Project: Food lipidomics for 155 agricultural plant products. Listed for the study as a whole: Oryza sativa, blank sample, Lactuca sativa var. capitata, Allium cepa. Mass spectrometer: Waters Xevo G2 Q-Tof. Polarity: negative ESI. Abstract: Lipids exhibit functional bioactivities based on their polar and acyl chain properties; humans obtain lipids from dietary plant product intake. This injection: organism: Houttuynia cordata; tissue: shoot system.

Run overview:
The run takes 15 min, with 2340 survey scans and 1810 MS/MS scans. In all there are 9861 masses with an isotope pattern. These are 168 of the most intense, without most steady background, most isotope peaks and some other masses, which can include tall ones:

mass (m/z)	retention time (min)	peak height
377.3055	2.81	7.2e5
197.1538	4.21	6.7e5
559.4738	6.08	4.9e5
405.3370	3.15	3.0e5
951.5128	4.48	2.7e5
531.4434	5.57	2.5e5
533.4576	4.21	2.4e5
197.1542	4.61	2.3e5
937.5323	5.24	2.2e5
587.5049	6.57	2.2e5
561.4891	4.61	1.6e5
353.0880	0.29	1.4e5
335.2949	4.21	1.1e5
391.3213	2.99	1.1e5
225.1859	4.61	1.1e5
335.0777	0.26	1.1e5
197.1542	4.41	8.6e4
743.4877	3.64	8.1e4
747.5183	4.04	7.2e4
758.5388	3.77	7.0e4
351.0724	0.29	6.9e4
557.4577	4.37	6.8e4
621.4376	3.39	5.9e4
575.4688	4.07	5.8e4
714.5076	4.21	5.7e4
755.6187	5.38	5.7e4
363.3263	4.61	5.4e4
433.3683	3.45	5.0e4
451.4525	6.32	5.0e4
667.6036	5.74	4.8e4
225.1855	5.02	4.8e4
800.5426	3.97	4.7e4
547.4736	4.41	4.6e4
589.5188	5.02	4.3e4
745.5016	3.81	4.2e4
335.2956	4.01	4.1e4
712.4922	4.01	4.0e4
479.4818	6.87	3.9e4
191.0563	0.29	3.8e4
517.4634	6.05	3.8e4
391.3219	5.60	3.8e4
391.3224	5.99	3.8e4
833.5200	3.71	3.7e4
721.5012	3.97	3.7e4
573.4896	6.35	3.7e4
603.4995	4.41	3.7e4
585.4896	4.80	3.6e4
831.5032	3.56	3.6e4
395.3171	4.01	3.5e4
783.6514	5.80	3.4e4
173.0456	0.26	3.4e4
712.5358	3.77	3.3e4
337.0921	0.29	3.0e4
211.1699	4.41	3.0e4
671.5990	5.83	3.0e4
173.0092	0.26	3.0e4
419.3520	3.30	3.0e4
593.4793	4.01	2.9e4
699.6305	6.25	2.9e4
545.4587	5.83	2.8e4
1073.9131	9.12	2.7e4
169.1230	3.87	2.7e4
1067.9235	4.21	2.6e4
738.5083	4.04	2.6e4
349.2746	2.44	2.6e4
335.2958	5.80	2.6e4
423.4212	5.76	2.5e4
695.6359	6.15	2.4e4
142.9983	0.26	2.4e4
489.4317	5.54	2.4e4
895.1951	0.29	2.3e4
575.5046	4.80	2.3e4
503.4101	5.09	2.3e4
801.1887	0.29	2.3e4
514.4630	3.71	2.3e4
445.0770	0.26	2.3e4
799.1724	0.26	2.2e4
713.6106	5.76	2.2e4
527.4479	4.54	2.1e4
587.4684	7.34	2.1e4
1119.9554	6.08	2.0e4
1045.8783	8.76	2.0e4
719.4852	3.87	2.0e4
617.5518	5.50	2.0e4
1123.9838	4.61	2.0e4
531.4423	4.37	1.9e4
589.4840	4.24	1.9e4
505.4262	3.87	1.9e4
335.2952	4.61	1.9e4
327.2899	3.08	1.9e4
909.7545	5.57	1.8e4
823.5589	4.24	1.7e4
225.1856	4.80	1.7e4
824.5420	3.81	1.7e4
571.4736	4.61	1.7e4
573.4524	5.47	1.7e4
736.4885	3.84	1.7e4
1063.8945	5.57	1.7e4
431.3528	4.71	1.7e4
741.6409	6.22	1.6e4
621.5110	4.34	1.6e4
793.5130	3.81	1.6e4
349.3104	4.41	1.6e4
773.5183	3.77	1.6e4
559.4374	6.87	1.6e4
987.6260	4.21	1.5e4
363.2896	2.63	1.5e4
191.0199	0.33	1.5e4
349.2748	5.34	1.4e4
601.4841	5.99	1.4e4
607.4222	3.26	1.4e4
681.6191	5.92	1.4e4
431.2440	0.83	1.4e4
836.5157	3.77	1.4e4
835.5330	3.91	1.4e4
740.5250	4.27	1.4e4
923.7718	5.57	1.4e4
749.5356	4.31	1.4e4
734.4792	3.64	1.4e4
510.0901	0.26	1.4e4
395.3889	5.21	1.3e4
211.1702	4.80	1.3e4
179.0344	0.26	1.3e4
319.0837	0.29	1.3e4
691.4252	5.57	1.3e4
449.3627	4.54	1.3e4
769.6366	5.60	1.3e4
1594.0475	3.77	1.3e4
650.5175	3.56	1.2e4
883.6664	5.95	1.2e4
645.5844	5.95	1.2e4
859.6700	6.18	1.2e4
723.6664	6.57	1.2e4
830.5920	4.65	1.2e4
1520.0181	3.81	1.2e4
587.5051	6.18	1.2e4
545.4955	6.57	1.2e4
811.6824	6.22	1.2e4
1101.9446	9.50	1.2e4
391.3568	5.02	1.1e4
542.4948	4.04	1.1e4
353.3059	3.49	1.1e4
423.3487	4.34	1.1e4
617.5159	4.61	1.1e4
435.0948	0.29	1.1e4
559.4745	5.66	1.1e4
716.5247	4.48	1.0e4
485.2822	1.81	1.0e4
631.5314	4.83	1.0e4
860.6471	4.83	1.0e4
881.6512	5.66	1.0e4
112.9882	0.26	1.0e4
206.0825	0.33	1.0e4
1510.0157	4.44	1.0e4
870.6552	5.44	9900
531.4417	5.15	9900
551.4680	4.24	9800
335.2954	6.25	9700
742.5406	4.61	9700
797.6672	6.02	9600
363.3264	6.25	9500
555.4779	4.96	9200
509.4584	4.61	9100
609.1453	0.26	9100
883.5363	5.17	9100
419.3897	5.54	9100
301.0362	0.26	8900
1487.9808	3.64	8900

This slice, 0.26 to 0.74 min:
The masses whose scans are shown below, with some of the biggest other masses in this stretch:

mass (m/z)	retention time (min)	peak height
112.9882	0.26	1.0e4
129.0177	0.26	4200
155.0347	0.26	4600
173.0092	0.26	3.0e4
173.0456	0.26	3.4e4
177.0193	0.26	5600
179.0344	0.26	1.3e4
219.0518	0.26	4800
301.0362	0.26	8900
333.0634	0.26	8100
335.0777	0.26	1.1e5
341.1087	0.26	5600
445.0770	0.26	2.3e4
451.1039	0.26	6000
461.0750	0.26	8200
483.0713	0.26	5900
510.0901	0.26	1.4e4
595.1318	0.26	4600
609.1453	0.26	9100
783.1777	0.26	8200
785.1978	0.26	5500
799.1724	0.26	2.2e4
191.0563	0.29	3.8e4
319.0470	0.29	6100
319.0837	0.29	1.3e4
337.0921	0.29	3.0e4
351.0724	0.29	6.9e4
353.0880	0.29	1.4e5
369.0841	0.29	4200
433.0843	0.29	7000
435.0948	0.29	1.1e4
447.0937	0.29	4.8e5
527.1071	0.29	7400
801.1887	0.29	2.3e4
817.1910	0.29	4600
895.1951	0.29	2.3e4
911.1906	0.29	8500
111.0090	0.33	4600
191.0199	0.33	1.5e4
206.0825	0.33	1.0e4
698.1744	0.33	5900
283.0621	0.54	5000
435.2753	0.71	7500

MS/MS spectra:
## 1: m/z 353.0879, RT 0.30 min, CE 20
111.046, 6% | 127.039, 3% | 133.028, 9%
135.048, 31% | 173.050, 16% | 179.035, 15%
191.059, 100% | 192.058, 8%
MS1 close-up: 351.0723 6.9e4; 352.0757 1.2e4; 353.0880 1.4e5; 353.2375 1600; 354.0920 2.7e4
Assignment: Composition C16H17O9-; not identified further. This scan alone may not settle the call. Much of the strong signal is not assigned to this ion.

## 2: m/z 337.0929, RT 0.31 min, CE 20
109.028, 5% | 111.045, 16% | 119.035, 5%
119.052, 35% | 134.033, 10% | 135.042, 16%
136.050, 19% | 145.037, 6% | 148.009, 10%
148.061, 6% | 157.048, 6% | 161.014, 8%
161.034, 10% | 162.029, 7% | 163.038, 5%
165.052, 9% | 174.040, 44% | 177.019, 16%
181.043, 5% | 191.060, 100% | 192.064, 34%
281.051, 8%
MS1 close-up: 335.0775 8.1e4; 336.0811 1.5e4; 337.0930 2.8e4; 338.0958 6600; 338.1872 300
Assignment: Composition C16H17O8-; not identified further. Much of the strong signal is not assigned to this ion.

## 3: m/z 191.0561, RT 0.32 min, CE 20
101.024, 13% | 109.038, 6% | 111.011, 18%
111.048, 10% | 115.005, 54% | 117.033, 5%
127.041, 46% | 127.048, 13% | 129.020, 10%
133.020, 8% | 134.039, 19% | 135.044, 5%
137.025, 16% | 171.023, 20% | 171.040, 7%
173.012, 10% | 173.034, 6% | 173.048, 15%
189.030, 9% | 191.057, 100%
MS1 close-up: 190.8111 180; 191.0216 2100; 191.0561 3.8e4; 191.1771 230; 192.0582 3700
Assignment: Composition C7H11O6-; not identified further. May be an in-source fragment.

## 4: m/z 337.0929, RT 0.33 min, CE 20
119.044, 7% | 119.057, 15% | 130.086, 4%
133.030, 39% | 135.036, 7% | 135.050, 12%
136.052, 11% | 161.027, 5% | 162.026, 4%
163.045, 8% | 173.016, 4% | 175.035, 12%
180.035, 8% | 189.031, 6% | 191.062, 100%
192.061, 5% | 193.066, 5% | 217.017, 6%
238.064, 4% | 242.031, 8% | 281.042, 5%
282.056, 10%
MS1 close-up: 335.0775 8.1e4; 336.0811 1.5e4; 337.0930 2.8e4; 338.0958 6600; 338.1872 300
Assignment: Composition C16H17O8-; not identified further. This scan alone may not settle the call. Much of the strong signal is not assigned to this ion.

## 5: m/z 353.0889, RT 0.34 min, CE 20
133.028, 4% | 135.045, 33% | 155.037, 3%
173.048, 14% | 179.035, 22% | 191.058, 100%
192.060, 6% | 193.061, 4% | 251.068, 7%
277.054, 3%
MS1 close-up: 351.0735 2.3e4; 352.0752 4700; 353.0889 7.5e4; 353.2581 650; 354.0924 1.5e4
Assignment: Composition C16H17O9-; not identified further. May be an in-source fragment. Much of the strong signal is not assigned to this ion.

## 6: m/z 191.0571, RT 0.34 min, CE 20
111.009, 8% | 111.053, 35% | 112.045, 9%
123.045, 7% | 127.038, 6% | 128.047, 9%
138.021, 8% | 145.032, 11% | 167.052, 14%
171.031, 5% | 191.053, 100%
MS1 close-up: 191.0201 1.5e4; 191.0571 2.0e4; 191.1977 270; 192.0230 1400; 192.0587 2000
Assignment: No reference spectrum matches. No formula scored well. Low-mass fragments fit 123.045 C7H7O2-.

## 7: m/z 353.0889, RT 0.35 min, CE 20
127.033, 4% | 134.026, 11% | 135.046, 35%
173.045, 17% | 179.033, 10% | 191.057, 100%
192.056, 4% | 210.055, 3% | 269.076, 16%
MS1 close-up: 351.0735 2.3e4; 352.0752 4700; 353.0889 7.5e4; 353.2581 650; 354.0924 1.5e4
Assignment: Composition C16H17O9-; not identified further. May be an in-source fragment.

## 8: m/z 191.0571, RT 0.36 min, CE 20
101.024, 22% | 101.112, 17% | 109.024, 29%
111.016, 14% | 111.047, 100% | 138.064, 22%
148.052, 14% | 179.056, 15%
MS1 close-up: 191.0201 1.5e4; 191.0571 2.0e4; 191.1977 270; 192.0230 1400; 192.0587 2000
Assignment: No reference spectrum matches. No formula scored well. Losses from the precursor: HNCO to 148.052. Low-mass fragments fit 101.024 C4H5O3-.

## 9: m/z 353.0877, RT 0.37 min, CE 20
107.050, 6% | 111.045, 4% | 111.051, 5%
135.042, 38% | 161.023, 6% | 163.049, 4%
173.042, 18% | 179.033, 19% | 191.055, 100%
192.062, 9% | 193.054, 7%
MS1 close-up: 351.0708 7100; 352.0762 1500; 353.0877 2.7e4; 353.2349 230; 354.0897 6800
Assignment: Composition C16H17O9-; not identified further. This ion alone may not settle the call. Estimated probability 0.93.
Fragment ions:
191.055 C7H11O6-
107.050 C7H7O-

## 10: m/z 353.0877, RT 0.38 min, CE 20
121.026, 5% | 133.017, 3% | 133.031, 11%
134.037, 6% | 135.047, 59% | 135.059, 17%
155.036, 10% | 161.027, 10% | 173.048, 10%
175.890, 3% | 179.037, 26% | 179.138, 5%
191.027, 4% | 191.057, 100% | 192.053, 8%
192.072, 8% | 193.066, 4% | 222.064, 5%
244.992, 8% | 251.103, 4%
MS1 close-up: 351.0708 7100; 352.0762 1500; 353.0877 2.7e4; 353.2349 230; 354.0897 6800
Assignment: Composition C16H17O9-; not identified further. This ion alone may not settle the call.

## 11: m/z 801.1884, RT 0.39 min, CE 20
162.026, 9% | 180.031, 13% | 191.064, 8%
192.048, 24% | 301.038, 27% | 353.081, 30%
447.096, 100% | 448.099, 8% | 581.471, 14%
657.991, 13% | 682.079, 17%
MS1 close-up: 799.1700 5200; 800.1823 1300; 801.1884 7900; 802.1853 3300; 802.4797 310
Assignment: Composition C37H37O20-; not identified further. Estimated probability 0.97.
Chance of each structure:
19% O=C(C=Cc1ccc(O)cc1)OCC1OC(Oc2cc(O)c3c(=O)c(OC4OC(CO)C(O)C(O)C4O)c(-c4ccc(O)cc4)oc3c2)C(O)C(O)C1O as [M+HCOO]-
5% CC1OC(Oc2c(-c3ccc(O)c(OC4OC(COC(=O)C=CCc5cc(O)c(O)cc5O)C(O)C(O)C4O)c3)oc3cc(O)cc(O)c3c2=O)C(O)C(O)C1O as [M-H]- (in silico)
76% not listed
Fragment ions:
682.079 C31H22O18-•
447.096 C14H23O16-
353.081 C23H13O4-

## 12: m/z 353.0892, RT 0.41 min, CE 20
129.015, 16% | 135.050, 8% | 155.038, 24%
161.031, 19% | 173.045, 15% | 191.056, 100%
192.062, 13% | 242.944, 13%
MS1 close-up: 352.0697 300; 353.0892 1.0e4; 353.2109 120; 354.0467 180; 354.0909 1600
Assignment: Composition C16H17O9-; not identified further. May be an in-source fragment. Estimated probability 0.99.
Fragment ions:
191.056 C7H11O6-
173.045 C7H9O5-

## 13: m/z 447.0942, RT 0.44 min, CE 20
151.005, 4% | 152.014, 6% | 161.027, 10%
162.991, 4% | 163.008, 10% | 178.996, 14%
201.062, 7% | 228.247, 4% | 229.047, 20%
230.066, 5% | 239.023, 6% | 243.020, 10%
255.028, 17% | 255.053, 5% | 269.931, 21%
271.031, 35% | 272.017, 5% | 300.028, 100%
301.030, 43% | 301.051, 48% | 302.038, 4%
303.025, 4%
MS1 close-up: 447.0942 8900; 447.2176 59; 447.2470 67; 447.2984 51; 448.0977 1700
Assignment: Composition C21H19O11-; not identified further. Estimated probability 0.99. Likely class: Flavonoids. May be an in-source fragment.
Fragment ions:
300.028 C15H8O7-•
271.031 C7H11O11-

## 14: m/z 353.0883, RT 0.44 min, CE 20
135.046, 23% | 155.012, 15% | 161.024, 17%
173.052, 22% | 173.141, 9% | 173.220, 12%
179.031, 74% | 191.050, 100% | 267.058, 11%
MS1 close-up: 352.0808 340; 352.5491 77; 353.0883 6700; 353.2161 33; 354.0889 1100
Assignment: Composition C16H17O9-; not identified further. Estimated probability 1.00. Likely class: Cinnamic acids and derivatives. May be an in-source fragment.
Fragment ions:
161.024 C9H5O3-
135.046 C8H7O2-

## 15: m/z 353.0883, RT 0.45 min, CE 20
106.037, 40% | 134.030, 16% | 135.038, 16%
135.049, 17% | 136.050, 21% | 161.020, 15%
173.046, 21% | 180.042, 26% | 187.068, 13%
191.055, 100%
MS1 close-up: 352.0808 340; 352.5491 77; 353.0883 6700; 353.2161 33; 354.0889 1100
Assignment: Composition C16H17O9-; not identified further. May be an in-source fragment. Estimated probability 1.00.
Fragment ions:
191.055 C7H11O6-
180.042 C9H8O4-•
173.046 C7H9O5-

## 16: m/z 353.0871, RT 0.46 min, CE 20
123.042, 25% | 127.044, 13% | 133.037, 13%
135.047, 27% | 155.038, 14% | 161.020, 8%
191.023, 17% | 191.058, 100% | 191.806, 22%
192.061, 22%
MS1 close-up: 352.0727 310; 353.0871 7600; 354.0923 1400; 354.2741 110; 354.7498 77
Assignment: Composition C16H17O9-; not identified further. This scan alone may not settle the call. Much of the strong signal is not assigned to this ion.

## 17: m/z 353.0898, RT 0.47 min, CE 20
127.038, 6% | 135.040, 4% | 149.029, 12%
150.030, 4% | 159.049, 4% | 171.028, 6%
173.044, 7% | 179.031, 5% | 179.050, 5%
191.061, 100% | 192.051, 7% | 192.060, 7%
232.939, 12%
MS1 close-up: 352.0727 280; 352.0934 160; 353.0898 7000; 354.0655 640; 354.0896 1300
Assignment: Composition C16H17O9-; not identified further. This scan alone may not settle the call. Much of the strong signal is not assigned to this ion.

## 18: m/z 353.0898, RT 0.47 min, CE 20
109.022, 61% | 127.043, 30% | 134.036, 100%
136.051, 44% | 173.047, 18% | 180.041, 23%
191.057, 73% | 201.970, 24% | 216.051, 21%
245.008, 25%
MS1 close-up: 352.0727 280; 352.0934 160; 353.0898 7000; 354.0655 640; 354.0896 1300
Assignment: Composition C16H17O9-; not identified further. This scan alone may not settle the call.

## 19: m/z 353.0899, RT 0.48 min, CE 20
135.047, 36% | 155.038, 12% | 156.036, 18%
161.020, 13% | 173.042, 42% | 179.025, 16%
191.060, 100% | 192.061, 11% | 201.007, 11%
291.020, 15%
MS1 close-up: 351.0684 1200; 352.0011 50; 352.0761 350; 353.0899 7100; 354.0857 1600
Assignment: Composition C16H17O9-; not identified further. This scan alone may not settle the call. Much of the strong signal is not assigned to this ion.

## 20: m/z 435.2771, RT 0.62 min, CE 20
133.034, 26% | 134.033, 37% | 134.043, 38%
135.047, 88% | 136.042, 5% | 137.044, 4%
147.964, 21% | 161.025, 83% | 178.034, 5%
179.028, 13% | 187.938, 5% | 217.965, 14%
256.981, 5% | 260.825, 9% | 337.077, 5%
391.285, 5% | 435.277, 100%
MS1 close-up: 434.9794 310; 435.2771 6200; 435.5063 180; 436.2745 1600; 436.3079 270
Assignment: Best ion formula, uncertain: C25H39O6-. This scan alone may not settle the call. Much of the strong signal is not assigned to this ion.

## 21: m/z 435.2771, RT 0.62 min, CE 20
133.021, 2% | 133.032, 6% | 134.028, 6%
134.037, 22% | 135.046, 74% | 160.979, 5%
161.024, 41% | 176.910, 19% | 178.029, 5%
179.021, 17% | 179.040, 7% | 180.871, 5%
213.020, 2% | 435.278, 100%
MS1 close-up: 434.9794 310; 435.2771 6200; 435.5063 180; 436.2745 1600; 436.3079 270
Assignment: Best ion formula, uncertain: C25H39O6-. This scan alone may not settle the call.

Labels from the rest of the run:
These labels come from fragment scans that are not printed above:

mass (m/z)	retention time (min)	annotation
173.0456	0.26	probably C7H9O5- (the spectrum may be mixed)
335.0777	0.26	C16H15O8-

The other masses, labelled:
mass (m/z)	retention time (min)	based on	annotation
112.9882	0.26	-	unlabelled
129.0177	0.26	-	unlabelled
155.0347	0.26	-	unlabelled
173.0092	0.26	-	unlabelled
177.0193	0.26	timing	probably an in-source fragment of the molecule that gives 337.0921 (C16H17O8-)
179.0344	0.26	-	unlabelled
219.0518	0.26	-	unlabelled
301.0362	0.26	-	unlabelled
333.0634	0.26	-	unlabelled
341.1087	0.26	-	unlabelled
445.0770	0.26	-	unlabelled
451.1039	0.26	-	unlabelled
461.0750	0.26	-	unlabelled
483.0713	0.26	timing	probably [M+Cl]- of the molecule that gives 447.0937 (C21H20O11)
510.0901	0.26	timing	probably [M+NO3]- of the molecule that gives 447.0937 (C21H20O11)
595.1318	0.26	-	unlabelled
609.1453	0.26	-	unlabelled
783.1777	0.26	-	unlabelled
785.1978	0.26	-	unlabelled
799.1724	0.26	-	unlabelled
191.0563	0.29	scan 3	probably C7H11O6-
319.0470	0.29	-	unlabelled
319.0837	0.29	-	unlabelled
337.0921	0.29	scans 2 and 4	probably C16H17O8- (the spectrum may be mixed)
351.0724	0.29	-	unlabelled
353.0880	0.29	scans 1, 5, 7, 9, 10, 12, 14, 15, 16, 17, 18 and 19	probably C16H17O9- (the spectrum may be mixed)
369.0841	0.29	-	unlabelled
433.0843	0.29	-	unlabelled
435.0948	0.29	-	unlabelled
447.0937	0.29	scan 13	C21H19O11-, which with 483.0713, 510.0901 and 895.1951 fits [M-H]- of C21H20O11
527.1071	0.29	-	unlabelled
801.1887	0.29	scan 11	C37H37O20-
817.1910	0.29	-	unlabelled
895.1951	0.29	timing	probably [2M-H]- of the molecule that gives 447.0937 (C21H20O11)
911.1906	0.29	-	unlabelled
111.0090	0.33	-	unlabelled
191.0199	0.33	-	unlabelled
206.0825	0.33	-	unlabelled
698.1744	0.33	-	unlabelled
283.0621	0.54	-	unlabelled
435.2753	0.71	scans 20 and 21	tentatively C25H39O6- (the spectrum may be mixed)

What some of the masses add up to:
- At 0.29 min, 4 masses probably come from one molecule, C21H20O11: 447.0937 [M-H]-, 483.0713 [M+Cl]-, 510.0901 [M+NO3]- and 895.1951 [2M-H]-.